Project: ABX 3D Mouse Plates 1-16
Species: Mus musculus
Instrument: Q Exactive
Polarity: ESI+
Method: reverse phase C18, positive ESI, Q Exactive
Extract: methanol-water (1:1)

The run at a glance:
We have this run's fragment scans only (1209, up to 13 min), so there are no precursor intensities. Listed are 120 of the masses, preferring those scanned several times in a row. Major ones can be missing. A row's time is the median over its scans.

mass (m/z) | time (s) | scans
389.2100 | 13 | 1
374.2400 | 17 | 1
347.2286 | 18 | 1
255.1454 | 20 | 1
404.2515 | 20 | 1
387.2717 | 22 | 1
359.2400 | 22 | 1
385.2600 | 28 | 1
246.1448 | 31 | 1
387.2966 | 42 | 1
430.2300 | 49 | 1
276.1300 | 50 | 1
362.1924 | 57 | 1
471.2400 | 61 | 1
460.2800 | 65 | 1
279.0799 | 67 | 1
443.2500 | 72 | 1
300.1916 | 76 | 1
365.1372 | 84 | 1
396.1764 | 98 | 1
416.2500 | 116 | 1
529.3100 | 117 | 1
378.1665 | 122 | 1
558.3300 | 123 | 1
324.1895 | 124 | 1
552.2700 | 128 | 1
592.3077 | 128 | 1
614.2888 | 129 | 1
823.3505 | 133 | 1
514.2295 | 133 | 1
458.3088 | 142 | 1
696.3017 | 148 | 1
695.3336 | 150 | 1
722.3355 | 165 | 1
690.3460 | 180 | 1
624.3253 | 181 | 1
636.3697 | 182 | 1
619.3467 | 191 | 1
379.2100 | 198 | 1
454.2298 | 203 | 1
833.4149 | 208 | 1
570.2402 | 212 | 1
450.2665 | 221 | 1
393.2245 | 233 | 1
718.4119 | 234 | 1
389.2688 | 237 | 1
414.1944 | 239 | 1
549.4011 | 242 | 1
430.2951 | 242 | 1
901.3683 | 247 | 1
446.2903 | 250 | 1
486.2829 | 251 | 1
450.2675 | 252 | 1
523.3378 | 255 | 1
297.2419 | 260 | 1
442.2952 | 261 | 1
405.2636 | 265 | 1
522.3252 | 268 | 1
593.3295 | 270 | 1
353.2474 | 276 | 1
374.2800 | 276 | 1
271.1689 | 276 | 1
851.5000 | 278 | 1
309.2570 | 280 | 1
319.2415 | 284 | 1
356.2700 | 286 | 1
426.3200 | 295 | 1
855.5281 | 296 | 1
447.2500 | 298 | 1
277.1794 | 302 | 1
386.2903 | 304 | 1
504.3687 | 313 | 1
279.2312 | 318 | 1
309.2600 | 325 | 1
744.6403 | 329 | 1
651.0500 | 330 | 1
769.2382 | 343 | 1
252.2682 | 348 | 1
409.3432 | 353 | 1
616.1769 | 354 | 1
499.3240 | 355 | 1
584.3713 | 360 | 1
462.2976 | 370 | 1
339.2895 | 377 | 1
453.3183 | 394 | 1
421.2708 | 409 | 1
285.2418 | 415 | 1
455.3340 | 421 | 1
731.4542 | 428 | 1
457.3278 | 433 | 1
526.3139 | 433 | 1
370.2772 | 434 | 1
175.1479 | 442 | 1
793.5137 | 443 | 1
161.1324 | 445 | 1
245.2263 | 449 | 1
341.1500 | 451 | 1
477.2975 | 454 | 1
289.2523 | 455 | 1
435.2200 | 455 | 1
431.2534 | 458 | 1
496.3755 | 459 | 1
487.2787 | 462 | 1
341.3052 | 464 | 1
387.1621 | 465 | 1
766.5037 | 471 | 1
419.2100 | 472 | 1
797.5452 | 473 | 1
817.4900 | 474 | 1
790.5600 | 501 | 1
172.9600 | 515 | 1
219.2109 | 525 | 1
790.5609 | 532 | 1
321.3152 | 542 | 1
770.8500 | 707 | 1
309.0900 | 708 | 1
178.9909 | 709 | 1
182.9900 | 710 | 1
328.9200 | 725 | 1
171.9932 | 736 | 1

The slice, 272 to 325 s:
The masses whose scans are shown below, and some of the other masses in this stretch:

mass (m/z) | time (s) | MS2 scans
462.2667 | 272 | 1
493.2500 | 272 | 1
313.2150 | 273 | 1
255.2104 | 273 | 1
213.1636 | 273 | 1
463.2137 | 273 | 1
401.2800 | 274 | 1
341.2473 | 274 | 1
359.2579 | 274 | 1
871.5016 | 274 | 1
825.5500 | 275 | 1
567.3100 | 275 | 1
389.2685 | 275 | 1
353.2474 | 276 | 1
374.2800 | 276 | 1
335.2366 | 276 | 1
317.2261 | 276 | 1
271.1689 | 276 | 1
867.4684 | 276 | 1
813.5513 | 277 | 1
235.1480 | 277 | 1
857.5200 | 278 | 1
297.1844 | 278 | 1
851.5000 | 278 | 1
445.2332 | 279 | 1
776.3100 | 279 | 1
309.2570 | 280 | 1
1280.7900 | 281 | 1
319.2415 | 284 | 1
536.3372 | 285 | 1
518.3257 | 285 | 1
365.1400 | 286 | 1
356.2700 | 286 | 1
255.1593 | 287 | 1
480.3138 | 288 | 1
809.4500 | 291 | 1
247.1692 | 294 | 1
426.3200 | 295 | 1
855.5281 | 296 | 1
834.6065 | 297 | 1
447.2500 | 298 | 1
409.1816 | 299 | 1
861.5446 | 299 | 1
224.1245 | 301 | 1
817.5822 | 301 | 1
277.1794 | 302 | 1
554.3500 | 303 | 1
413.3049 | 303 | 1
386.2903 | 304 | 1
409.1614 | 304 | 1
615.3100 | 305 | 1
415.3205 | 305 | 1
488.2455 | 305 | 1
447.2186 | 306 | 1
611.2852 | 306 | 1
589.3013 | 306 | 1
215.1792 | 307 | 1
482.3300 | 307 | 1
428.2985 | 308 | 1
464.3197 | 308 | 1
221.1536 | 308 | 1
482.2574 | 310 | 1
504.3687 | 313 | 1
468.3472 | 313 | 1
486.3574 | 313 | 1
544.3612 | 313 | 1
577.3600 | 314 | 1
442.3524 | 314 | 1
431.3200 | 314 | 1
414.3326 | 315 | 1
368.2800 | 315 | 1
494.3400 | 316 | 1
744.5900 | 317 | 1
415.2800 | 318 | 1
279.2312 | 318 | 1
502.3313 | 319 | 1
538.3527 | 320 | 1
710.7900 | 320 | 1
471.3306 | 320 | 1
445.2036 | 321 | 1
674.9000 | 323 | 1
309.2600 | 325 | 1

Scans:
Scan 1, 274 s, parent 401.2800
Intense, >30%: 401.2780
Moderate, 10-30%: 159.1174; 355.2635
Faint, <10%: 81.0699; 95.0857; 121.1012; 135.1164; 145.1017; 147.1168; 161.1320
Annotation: Composition C24H37N2O3+; not identified further. This scan alone may not settle the call. Estimated probability 0.92.
Annotated peaks:
  m/z 81.0699 C6H9+
  m/z 95.0857 C7H11+
  m/z 121.1012 C9H13+
  m/z 135.1164 C10H15+
  m/z 145.1017 C11H13+
  m/z 147.1168 C11H15+
  m/z 159.1174 C12H15+
  m/z 161.1320 C12H17+
  m/z 401.2780 precursor

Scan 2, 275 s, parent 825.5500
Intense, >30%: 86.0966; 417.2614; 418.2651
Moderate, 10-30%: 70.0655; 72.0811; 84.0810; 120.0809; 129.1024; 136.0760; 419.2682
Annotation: By mass alone: 136.0760 C8H10NO+, 129.1024 C6H13N2O+, 120.0809 C8H10N+, 86.0966 C5H12N+, 84.0810 C5H10N+, 72.0811 C4H10N+, 70.0655 C4H8N+. Possible markers: 120.0809 (phenylalanine immonium), 86.0966 (leucine or isoleucine immonium), 84.0810 (lysine or pipecolate immonium).

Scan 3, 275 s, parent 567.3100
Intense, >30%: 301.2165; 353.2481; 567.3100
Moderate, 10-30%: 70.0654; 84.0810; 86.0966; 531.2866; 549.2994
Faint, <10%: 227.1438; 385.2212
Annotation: Neutral losses: H2O to 549.2994. By mass alone: 86.0966 C5H12N+, 84.0810 C5H10N+, 70.0654 C4H8N+. Possible markers: 86.0966 (leucine or isoleucine immonium), 84.0810 (lysine or pipecolate immonium), 70.0654 (proline immonium).

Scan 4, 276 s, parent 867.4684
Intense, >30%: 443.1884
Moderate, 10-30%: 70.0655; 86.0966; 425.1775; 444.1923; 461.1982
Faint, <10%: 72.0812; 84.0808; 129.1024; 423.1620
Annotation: By mass alone: 129.1024 C6H13N2O+, 86.0966 C5H12N+, 84.0808 C5H10N+, 72.0812 C4H10N+, 70.0655 C4H8N+. Possible markers: 86.0966 (leucine or isoleucine immonium).

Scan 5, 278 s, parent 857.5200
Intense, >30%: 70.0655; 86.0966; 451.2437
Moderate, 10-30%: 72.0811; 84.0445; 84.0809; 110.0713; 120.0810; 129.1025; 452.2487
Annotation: By mass alone: 129.1025 C6H13N2O+, 120.0810 C8H10N+, 110.0713 C5H8N3+, 86.0966 C5H12N+, 84.0809 C5H10N+, 84.0445 C4H6NO+, 72.0811 C4H10N+, 70.0655 C4H8N+. Possible markers: 120.0810 (phenylalanine immonium), 86.0966 (leucine or isoleucine immonium), 84.0809 (lysine or pipecolate immonium).

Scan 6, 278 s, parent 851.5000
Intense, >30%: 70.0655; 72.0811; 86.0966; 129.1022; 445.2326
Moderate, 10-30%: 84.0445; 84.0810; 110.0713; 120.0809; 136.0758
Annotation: By mass alone: 136.0758 C8H10NO+, 129.1022 C6H13N2O+, 120.0809 C8H10N+, 110.0713 C5H8N3+, 86.0966 C5H12N+, 84.0810 C5H10N+, 84.0445 C4H6NO+, 72.0811 C4H10N+, 70.0655 C4H8N+. Possible markers: 136.0758 (tyrosine immonium), 120.0809 (phenylalanine immonium), 110.0713 (histidine immonium).

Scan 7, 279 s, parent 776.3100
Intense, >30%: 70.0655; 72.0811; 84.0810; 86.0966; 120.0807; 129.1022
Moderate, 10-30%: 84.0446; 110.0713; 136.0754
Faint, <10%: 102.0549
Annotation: By mass alone: 129.1022 C6H13N2O+, 120.0807 C8H10N+, 110.0713 C5H8N3+, 102.0549 C4H8NO2+, 86.0966 C5H12N+, 84.0810 C5H10N+, 84.0446 C4H6NO+, 72.0811 C4H10N+, 70.0655 C4H8N+. Possible markers: 120.0807 (phenylalanine immonium), 110.0713 (histidine immonium), 86.0966 (leucine or isoleucine immonium).

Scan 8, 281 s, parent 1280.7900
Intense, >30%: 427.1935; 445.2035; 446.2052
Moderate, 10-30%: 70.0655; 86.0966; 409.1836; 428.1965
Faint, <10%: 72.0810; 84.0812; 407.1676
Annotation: By mass alone: 86.0966 C5H12N+, 84.0812 C5H10N+, 72.0810 C4H10N+, 70.0655 C4H8N+.

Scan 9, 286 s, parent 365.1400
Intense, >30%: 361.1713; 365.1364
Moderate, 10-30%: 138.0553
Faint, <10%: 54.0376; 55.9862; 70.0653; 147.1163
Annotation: By mass alone: 147.1163 C11H15+, 138.0553 C7H8NO2+, 70.0653 C4H8N+. Possible markers: 70.0653 (proline immonium).

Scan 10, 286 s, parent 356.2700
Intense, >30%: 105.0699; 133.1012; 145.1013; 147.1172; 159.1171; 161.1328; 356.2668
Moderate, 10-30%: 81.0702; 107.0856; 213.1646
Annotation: By mass alone: 161.1328 C12H17+, 159.1171 C12H15+, 147.1172 C11H15+, 145.1013 C11H13+, 133.1012 C10H13+, 107.0856 C8H11+, 105.0699 C8H9+, 81.0702 C6H9+. Formula candidates: C22H34N3O+, score 0.50.

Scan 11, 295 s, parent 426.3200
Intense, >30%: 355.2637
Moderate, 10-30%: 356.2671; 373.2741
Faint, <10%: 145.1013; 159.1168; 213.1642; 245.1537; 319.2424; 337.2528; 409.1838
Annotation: cholic acid, C24H40O5, [M+NH4]+, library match (level 2). SMILES CC(CCC(=O)O)C1CCC2C3C(O)CC4CC(O)CCC4(C)C3CC(O)C12C.
Annotated peaks:
  m/z 145.1013 C11H13+
  m/z 159.1168 C12H15+
  m/z 213.1642 C16H21+
  m/z 337.2528 C24H33O+
  m/z 355.2637 C24H35O2+
  m/z 373.2741 C24H37O3+

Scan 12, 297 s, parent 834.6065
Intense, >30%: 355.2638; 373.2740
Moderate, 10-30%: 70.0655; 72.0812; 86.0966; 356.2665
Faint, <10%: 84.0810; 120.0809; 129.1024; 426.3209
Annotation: Appears at about the same time as scan 11, and together they fit one molecule, C24H40O5, as [M+NH4]+ there and [2M+NH4]+ here. So this ion is probably C48H84NO10+.
Annotated peaks:
  m/z 70.0655 C4H8N+
  m/z 72.0812 C4H10N+
  m/z 84.0810 C5H10N+
  m/z 86.0966 C5H12N+
  m/z 120.0809 C8H10N+
  m/z 355.2638 C24H35O2+
  m/z 373.2740 C24H37O3+
  m/z 426.3209 C24H44NO5+

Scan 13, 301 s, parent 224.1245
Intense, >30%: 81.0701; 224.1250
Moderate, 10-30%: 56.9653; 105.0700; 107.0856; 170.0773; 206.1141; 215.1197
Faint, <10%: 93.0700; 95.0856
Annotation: Neutral losses: H2O to 206.1141. By mass alone: 95.0856 C7H11+, 81.0701 C6H9+.

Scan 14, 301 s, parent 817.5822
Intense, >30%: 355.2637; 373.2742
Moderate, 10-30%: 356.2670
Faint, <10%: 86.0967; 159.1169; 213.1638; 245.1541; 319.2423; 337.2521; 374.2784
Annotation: Composition C48H81O10+; not identified further. Estimated probability 1.00. Class: Steroids and steroid derivatives.
Annotated peaks:
  m/z 213.1638 C16H21+
  m/z 245.1541 C16H21O2+
  m/z 319.2423 C24H31+
  m/z 337.2521 C24H33O+
  m/z 355.2637 C24H35O2+
  m/z 373.2742 C24H37O3+

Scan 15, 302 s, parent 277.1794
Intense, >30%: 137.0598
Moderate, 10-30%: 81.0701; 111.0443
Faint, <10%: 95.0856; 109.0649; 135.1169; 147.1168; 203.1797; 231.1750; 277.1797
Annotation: Composition C17H25O3+; not identified further. Estimated probability 1.00.
Annotated peaks:
  m/z 81.0701 C6H9+
  m/z 95.0856 C7H11+
  m/z 109.0649 C7H9O+
  m/z 111.0443 C6H7O2+
  m/z 135.1169 C10H15+
  m/z 137.0598 C8H9O2+
  m/z 147.1168 C11H15+
  m/z 203.1797 C15H23+
  m/z 231.1750 C16H23O+
  m/z 277.1797 precursor

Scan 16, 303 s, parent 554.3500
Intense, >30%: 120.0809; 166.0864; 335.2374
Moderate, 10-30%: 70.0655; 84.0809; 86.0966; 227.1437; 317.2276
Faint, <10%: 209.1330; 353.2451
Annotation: Best formula C33H47NO6 as [M+H]+; not identified further.
Annotated peaks:
  m/z 70.0655 C4H8N+
  m/z 84.0809 C5H10N+
  m/z 86.0966 C5H12N+
  m/z 120.0809 C8H10N+
  m/z 166.0864 C9H12NO2+
  m/z 209.1330 C16H17+
  m/z 227.1437 C16H19O+
  m/z 317.2276 C24H29+
  m/z 335.2374 C24H31O+

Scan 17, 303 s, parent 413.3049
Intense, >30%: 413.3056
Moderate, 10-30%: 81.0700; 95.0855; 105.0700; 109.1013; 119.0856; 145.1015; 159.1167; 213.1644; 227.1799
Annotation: Composition C27H41O3+; not identified further. Estimated probability 1.00.
Annotated peaks:
  m/z 81.0700 C6H9+
  m/z 95.0855 C7H11+
  m/z 105.0700 C8H9+
  m/z 109.1013 C8H13+
  m/z 119.0856 C9H11+
  m/z 145.1015 C11H13+
  m/z 159.1167 C12H15+
  m/z 213.1644 C16H21+
  m/z 227.1799 C17H23+
  m/z 413.3056 precursor

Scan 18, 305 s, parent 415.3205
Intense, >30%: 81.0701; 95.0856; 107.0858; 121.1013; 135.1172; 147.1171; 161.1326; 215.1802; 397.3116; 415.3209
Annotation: Composition C27H43O3+; not identified further. Estimated probability 1.00.
Annotated peaks:
  m/z 81.0701 C6H9+
  m/z 95.0856 C7H11+
  m/z 107.0858 C8H11+
  m/z 121.1013 C9H13+
  m/z 135.1172 C10H15+
  m/z 147.1171 C11H15+
  m/z 161.1326 C12H17+
  m/z 215.1802 C16H23+
  m/z 397.3116 C27H41O2+
  m/z 415.3209 precursor

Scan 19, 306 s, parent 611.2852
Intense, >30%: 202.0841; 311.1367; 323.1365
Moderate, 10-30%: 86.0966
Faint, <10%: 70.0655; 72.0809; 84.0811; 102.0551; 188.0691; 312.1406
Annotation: C33H40N4NaO6+; most likely C33H40N4O6 as [M+Na]+. No structure assigned. Estimated probability 0.93. Class: Tetrapyrroles and derivatives.
Annotated peaks:
  m/z 70.0655 C4H8N+
  m/z 72.0809 C4H10N+
  m/z 84.0811 C5H10N+
  m/z 86.0966 C5H12N+
  m/z 102.0551 C4H8NO2+
  m/z 188.0691 C9H11NNaO2+
  m/z 202.0841 C10H13NNaO2+
  m/z 311.1367 C16H20N2NaO3+
Candidates for C33H40N4O6 [M+Na]+, with the chance of each:
  0.48 C=CC1=C(C)C(Cc2[nH]c(Cc3[nH]c(CC4NC(=O)C(C)=C4C=C)c(C)c3CCC(=O)O)c(CCC(=O)O)c2C)NC1=O
  0.07 C=CC1=C(C)C(Cc2[nH]c(Cc3[nH]c(CC4NC(=O)C(C=C)=C4C)c(C)c3CCC(=O)O)c(CCC(=O)O)c2C)NC1=O (in silico)
  0.45 other

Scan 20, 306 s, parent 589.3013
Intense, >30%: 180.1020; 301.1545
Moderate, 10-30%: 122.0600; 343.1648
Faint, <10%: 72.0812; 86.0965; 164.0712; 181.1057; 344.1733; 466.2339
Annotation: Appears at about the same time as scan 19, and together they fit one molecule, C33H40N4O6, as [M+Na]+ there and [M+H]+ here. That would make the ion C33H41N4O6+.
Annotated peaks:
  m/z 86.0965 C5H12N+
  m/z 122.0600 C7H8NO+
  m/z 180.1020 C10H14NO2+
  m/z 301.1545 C17H21N2O3+
  m/z 343.1648 C19H23N2O4+
  m/z 466.2339 C26H32N3O5+
Candidates for C33H40N4O6 [M+H]+, with the chance of each:
  0.23 C=CC1=C(C)C(Cc2[nH]c(Cc3[nH]c(CC4NC(=O)C(C)=C4C=C)c(C)c3CCC(=O)O)c(CCC(=O)O)c2C)NC1=O
  0.03 CCC1=C(C)C(=O)NC1=Cc1[nH]c(Cc2[nH]c(C=C3NC(=O)C(C)=C3CC)c(C)c2CCC(=O)O)c(CCC(=O)O)c1C
  0.03 C=CC1=C(C)C(Cc2[nH]c(Cc3[nH]c(CC4NC(=O)C(C=C)=C4C)c(C)c3CCC(=O)O)c(CCC(=O)O)c2C)NC1=O (in silico)
  0.71 other

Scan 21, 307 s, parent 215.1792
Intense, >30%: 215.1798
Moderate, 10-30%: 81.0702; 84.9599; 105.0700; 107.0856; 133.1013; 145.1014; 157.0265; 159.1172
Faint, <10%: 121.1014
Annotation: Neutral losses: C4H8 to 159.1172. By mass alone: 159.1172 C12H15+, 145.1014 C11H13+, 133.1013 C10H13+, 121.1014 C9H13+, 107.0856 C8H11+, 105.0700 C8H9+, 81.0702 C6H9+.

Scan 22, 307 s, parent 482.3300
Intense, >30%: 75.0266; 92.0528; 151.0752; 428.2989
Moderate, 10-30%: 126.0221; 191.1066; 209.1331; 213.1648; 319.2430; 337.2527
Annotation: C27H48NO4S+; most likely C27H47NO4S as [M+H]+. No structure assigned. Estimated probability 0.95. Class: Steroids and steroid derivatives.
Annotated peaks:
  m/z 75.0266 C3H7S+
  m/z 92.0528 C3H10NS+
  m/z 126.0221 C2H8NO3S+
  m/z 151.0752 C9H11O2+
  m/z 191.1066 C12H15O2+
  m/z 209.1331 C16H17+
  m/z 213.1648 C16H21+
  m/z 319.2430 C24H31+
  m/z 337.2527 C24H33O+
  m/z 428.2989 C27H42NOS+
Candidates for C27H47NO4S [M+H]+, with the chance of each:
  0.52 CSCCNC(=O)CCC(C)C1CCC2C3C(O)CC4CC(O)CCC4(C)C3CC(O)C12C
  0.23 CSCCNC(=O)CCC(C)C1CCC2C3C(O)C(O)C4CC(O)CCC4(C)C3CCC12C
  0.25 other

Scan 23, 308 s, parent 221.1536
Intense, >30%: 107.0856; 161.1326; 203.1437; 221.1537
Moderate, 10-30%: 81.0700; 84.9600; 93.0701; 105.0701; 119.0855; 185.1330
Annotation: Composition C14H21O2+; not identified further. Estimated probability 1.00.
Annotated peaks:
  m/z 81.0700 C6H9+
  m/z 93.0701 C7H9+
  m/z 105.0701 C8H9+
  m/z 107.0856 C8H11+
  m/z 119.0855 C9H11+
  m/z 161.1326 C12H17+
  m/z 185.1330 C14H17+
  m/z 203.1437 C14H19O+
  m/z 221.1537 precursor

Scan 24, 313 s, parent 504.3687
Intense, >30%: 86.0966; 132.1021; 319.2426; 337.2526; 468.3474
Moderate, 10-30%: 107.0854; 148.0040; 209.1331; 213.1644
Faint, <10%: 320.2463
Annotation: Composition C30H50NO5+; not identified further. Estimated probability 1.00.
Annotated peaks:
  m/z 86.0966 C5H12N+
  m/z 107.0854 C8H11+
  m/z 132.1021 C6H14NO2+
  m/z 209.1331 C16H17+
  m/z 213.1644 C16H21+
  m/z 468.3474 C30H46NO3+

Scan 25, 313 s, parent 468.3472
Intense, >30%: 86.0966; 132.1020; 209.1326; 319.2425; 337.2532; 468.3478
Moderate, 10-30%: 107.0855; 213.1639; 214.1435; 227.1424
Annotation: Level 3: related to the [M+H-2H2O]+ ion of Ile-DCA, CCC(C)C(NC(=O)CCC(C)C1CCC2C3CCC4CC(O)CCC4(C)C3CC(O)C12C)C(=O)O, with -H2 (-2.0157 Da). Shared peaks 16, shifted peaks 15. That gives C30H46NO3+. The formula is firmer than the structure.
Annotated peaks:
  m/z 86.0966 C5H12N+
  m/z 107.0855 C8H11+
  m/z 132.1020 C6H14NO2+
  m/z 209.1326 C16H17+
  m/z 213.1639 C16H21+
  m/z 214.1435 C11H20NO3+
  m/z 227.1424 C16H19O+
  m/z 319.2425 C24H31+
  m/z 337.2532 C24H33O+
  m/z 468.3478 precursor

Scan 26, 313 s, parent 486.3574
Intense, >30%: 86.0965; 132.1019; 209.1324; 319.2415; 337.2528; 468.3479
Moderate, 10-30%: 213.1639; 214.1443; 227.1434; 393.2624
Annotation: Composition C30H48NO4+; not identified further. Estimated probability 1.00.
Annotated peaks:
  m/z 86.0965 C5H12N+
  m/z 132.1019 C6H14NO2+
  m/z 209.1324 C16H17+
  m/z 213.1639 C16H21+
  m/z 214.1443 C11H20NO3+
  m/z 227.1434 C16H19O+
  m/z 337.2528 C24H33O+
  m/z 468.3479 C30H46NO3+

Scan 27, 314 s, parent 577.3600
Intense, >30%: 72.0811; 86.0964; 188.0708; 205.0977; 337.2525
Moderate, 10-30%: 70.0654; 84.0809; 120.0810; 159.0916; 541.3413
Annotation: Trp-CA, CC(CCC(=O)NC(Cc1c[nH]c2ccccc12)C(=O)O)C1CCC2C3C(O)CC4CC(O)CCC4(C)C3CC(O)C12C or a close isomer (C35H50N2O6, [M+H-H2O]+). Estimated probability 0.91.
Annotated peaks:
  m/z 70.0654 C4H8N+
  m/z 72.0811 C4H10N+
  m/z 84.0809 C5H10N+
  m/z 86.0964 C5H12N+
  m/z 120.0810 C8H10N+
  m/z 159.0916 C10H11N2+
  m/z 188.0708 C11H10NO2+
  m/z 205.0977 C11H13N2O2+
  m/z 337.2525 C24H33O+
  m/z 541.3413 C35H45N2O3+
Candidates, with the chance of each:
  0.25 Trp-CA, CC(CCC(=O)NC(Cc1c[nH]c2ccccc12)C(=O)O)C1CCC2C3C(O)CC4CC(O)CCC4(C)C3CC(O)C12C as [M+H-H2O]+
  0.10 CC(CCC(=O)NC(Cc1c[nH]c2ccccc12)C(=O)O)C1CCC2C3C(=O)CC4CC(O)CCC4(C)C3CCC12C as [M+H]+
  0.03 CC(CCC(=O)NC(Cc1c[nH]c2ccccc12)C(=O)O)C1CCC2C3CCC4CC(=O)CCC4(C)C3CC(O)C12C as [M+H]+ (in silico)
  0.62 other

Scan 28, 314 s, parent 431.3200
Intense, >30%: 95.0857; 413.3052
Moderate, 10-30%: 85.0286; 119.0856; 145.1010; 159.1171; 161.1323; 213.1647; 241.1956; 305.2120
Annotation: By mass alone: 161.1323 C12H17+, 159.1171 C12H15+, 145.1010 C11H13+, 119.0856 C9H11+, 95.0857 C7H11+, 85.0286 C4H5O2+.

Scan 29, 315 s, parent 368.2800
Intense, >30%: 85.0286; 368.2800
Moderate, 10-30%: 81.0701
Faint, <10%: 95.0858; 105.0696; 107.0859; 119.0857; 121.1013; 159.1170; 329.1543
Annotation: Composition C21H38NO4+; not identified further. Estimated probability 1.00.
Annotated peaks:
  m/z 81.0701 C6H9+
  m/z 85.0286 C4H5O2+
  m/z 95.0858 C7H11+
  m/z 105.0696 C8H9+
  m/z 107.0859 C8H11+
  m/z 119.0857 C9H11+
  m/z 121.1013 C9H13+
  m/z 159.1170 C12H15+
  m/z 368.2800 precursor

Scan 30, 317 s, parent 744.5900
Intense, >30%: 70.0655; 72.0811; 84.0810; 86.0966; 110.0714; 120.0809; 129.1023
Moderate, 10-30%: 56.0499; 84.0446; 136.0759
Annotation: By mass alone: 136.0759 C8H10NO+, 129.1023 C6H13N2O+, 120.0809 C8H10N+, 110.0714 C5H8N3+, 86.0966 C5H12N+, 84.0810 C5H10N+, 84.0446 C4H6NO+, 72.0811 C4H10N+, 70.0655 C4H8N+, 56.0499 C3H6N+. Possible markers: 136.0759 (tyrosine immonium), 120.0809 (phenylalanine immonium), 110.0714 (histidine immonium). Formula candidates: C41H82N3O6S+, score 0.24.

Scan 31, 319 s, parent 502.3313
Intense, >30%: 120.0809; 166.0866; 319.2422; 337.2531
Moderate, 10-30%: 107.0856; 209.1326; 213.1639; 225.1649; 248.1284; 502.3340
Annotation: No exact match. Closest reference: Phe-DCA, CC(CCC(=O)NC(Cc1ccccc1)C(=O)O)C1CCC2C3CCC4CC(O)CCC4(C)C3CC(O)C12C ([M+H-2H2O]+ 504.3472), shifted by -2.0157 (-H2). 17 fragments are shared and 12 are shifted. That gives C33H44NO3+. The link is tentative.
Annotated peaks:
  m/z 107.0856 C8H11+
  m/z 120.0809 C8H10N+
  m/z 166.0866 C9H12NO2+
  m/z 209.1326 C16H17+
  m/z 213.1639 C16H21+
  m/z 225.1649 C17H21+
  m/z 248.1284 C14H18NO3+
  m/z 319.2422 C24H31+
  m/z 337.2531 C24H33O+
  m/z 502.3340 precursor

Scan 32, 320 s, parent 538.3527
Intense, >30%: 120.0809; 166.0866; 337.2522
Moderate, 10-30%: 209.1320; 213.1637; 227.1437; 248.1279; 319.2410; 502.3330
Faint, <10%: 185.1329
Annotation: Composition C33H48NO5+; not identified further. Estimated probability 1.00.
Annotated peaks:
  m/z 120.0809 C8H10N+
  m/z 166.0866 C9H12NO2+
  m/z 185.1329 C14H17+
  m/z 209.1320 C16H17+
  m/z 213.1637 C16H21+
  m/z 227.1437 C16H19O+
  m/z 248.1279 C14H18NO3+
  m/z 319.2410 C24H31+
  m/z 337.2522 C24H33O+
  m/z 502.3330 C33H44NO3+

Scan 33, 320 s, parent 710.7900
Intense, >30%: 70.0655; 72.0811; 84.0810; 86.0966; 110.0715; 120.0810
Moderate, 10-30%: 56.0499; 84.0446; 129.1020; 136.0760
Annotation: By mass alone: 136.0760 C8H10NO+, 120.0810 C8H10N+, 110.0715 C5H8N3+, 86.0966 C5H12N+, 84.0810 C5H10N+, 84.0446 C4H6NO+, 72.0811 C4H10N+, 70.0655 C4H8N+, 56.0499 C3H6N+. Possible markers: 136.0760 (tyrosine immonium), 120.0810 (phenylalanine immonium), 110.0715 (histidine immonium).

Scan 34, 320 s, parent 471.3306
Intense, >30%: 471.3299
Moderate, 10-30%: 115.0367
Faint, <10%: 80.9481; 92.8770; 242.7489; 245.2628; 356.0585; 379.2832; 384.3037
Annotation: C24H48NaO7+; most likely C24H48O7 as [M+Na]+. No structure assigned. Estimated probability 0.92.
Annotated peaks:
  m/z 115.0367 C3H8NaO3+
  m/z 471.3299 precursor

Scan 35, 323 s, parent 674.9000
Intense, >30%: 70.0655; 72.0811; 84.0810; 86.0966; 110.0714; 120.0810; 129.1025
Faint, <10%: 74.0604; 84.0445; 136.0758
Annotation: By mass alone: 136.0758 C8H10NO+, 129.1025 C6H13N2O+, 120.0810 C8H10N+, 110.0714 C5H8N3+, 86.0966 C5H12N+, 84.0810 C5H10N+, 84.0445 C4H6NO+, 74.0604 C3H8NO+, 72.0811 C4H10N+, 70.0655 C4H8N+. Possible markers: 120.0810 (phenylalanine immonium), 110.0714 (histidine immonium), 86.0966 (leucine or isoleucine immonium).

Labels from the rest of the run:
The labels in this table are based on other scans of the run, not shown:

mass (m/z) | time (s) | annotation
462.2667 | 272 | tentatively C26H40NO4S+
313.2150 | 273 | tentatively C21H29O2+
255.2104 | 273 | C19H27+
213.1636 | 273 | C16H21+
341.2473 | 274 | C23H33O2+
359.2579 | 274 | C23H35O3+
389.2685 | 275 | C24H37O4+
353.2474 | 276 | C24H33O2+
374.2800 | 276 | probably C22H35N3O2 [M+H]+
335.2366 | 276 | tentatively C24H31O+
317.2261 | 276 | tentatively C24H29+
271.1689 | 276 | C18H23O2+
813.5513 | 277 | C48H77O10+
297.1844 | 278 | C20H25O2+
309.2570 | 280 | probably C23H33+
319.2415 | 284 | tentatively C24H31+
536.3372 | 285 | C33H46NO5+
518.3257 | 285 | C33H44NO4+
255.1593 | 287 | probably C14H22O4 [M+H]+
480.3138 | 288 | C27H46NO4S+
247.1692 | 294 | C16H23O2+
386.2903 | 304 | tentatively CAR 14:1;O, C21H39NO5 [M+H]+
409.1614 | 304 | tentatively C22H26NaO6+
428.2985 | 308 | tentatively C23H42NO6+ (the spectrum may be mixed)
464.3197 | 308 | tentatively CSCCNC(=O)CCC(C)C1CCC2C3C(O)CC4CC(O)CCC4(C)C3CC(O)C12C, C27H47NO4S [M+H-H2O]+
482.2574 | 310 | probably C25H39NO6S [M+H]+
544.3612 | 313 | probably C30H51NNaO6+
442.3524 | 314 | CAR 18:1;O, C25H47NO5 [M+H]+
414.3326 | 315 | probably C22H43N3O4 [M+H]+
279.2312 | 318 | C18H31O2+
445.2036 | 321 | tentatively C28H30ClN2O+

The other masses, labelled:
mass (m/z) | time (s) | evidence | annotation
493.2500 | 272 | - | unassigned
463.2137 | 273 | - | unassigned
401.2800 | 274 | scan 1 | probably C24H37N2O3+
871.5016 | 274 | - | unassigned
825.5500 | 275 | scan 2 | unassigned
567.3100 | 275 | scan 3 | unassigned
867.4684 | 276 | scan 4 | unassigned
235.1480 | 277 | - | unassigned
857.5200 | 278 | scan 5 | unassigned
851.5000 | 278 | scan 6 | unassigned
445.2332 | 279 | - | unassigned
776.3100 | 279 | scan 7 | unassigned
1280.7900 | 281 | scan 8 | unassigned
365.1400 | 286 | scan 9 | unassigned
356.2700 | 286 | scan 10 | unassigned
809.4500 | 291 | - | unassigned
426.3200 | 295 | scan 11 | putatively cholic acid, C24H40O5 [M+NH4]+
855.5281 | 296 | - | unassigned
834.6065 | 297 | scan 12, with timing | probably [2M+NH4]+ of the molecule that gives 426.3200 (putatively cholic acid)
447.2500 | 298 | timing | probably [M+K]+ of the molecule that gives 426.3200 (putatively cholic acid)
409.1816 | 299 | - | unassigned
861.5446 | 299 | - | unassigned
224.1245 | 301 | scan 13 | unassigned
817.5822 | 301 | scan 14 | C48H81O10+
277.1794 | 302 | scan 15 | C17H25O3+
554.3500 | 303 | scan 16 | probably C33H47NO6 [M+H]+
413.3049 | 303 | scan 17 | C27H41O3+
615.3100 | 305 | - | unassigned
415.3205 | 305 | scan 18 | C27H43O3+
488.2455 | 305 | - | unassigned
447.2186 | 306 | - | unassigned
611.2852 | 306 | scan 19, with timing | probably [M+Na]+ of the molecule that gives 589.3013 (C33H40N4O6)
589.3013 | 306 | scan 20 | probably C33H40N4O6 [M+H]+
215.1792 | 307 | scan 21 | unassigned
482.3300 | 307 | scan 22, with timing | probably [M+H]+ of the molecule that gives 464.3197 (C27H47NO4S)
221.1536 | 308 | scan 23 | C14H21O2+
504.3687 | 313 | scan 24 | C30H50NO5+
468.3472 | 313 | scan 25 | C30H46NO3+
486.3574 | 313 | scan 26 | C30H48NO4+
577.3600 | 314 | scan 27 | Trp-CA or an isomer, C35H50N2O6 [M+H-H2O]+
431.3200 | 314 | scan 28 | unassigned
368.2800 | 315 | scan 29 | C21H38NO4+
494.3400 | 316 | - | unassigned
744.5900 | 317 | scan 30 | unassigned
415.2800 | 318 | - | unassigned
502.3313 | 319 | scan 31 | C33H44NO3+
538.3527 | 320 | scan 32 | C33H48NO5+
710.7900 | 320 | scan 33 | unassigned
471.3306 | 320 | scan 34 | probably C24H48O7 [M+Na]+
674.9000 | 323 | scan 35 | unassigned
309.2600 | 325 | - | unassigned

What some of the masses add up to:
- At 295 s, 3 masses probably come from one molecule, putatively cholic acid (C24H40O5): 426.3200 [M+NH4]+, 447.2500 [M+K]+ and 834.6065 [2M+NH4]+.
- At 306 s, 2 masses probably come from one molecule, C33H40N4O6: 589.3013 [M+H]+ and 611.2852 [M+Na]+.
- At 308 s, 2 masses probably come from one molecule, tentatively CSCCNC(=O)CCC(C)C1CCC2C3C(O)CC4CC(O)CCC4(C)C3CC(O)C12C (C27H47NO4S): 464.3197 [M+H-H2O]+ and 482.3300 [M+H]+.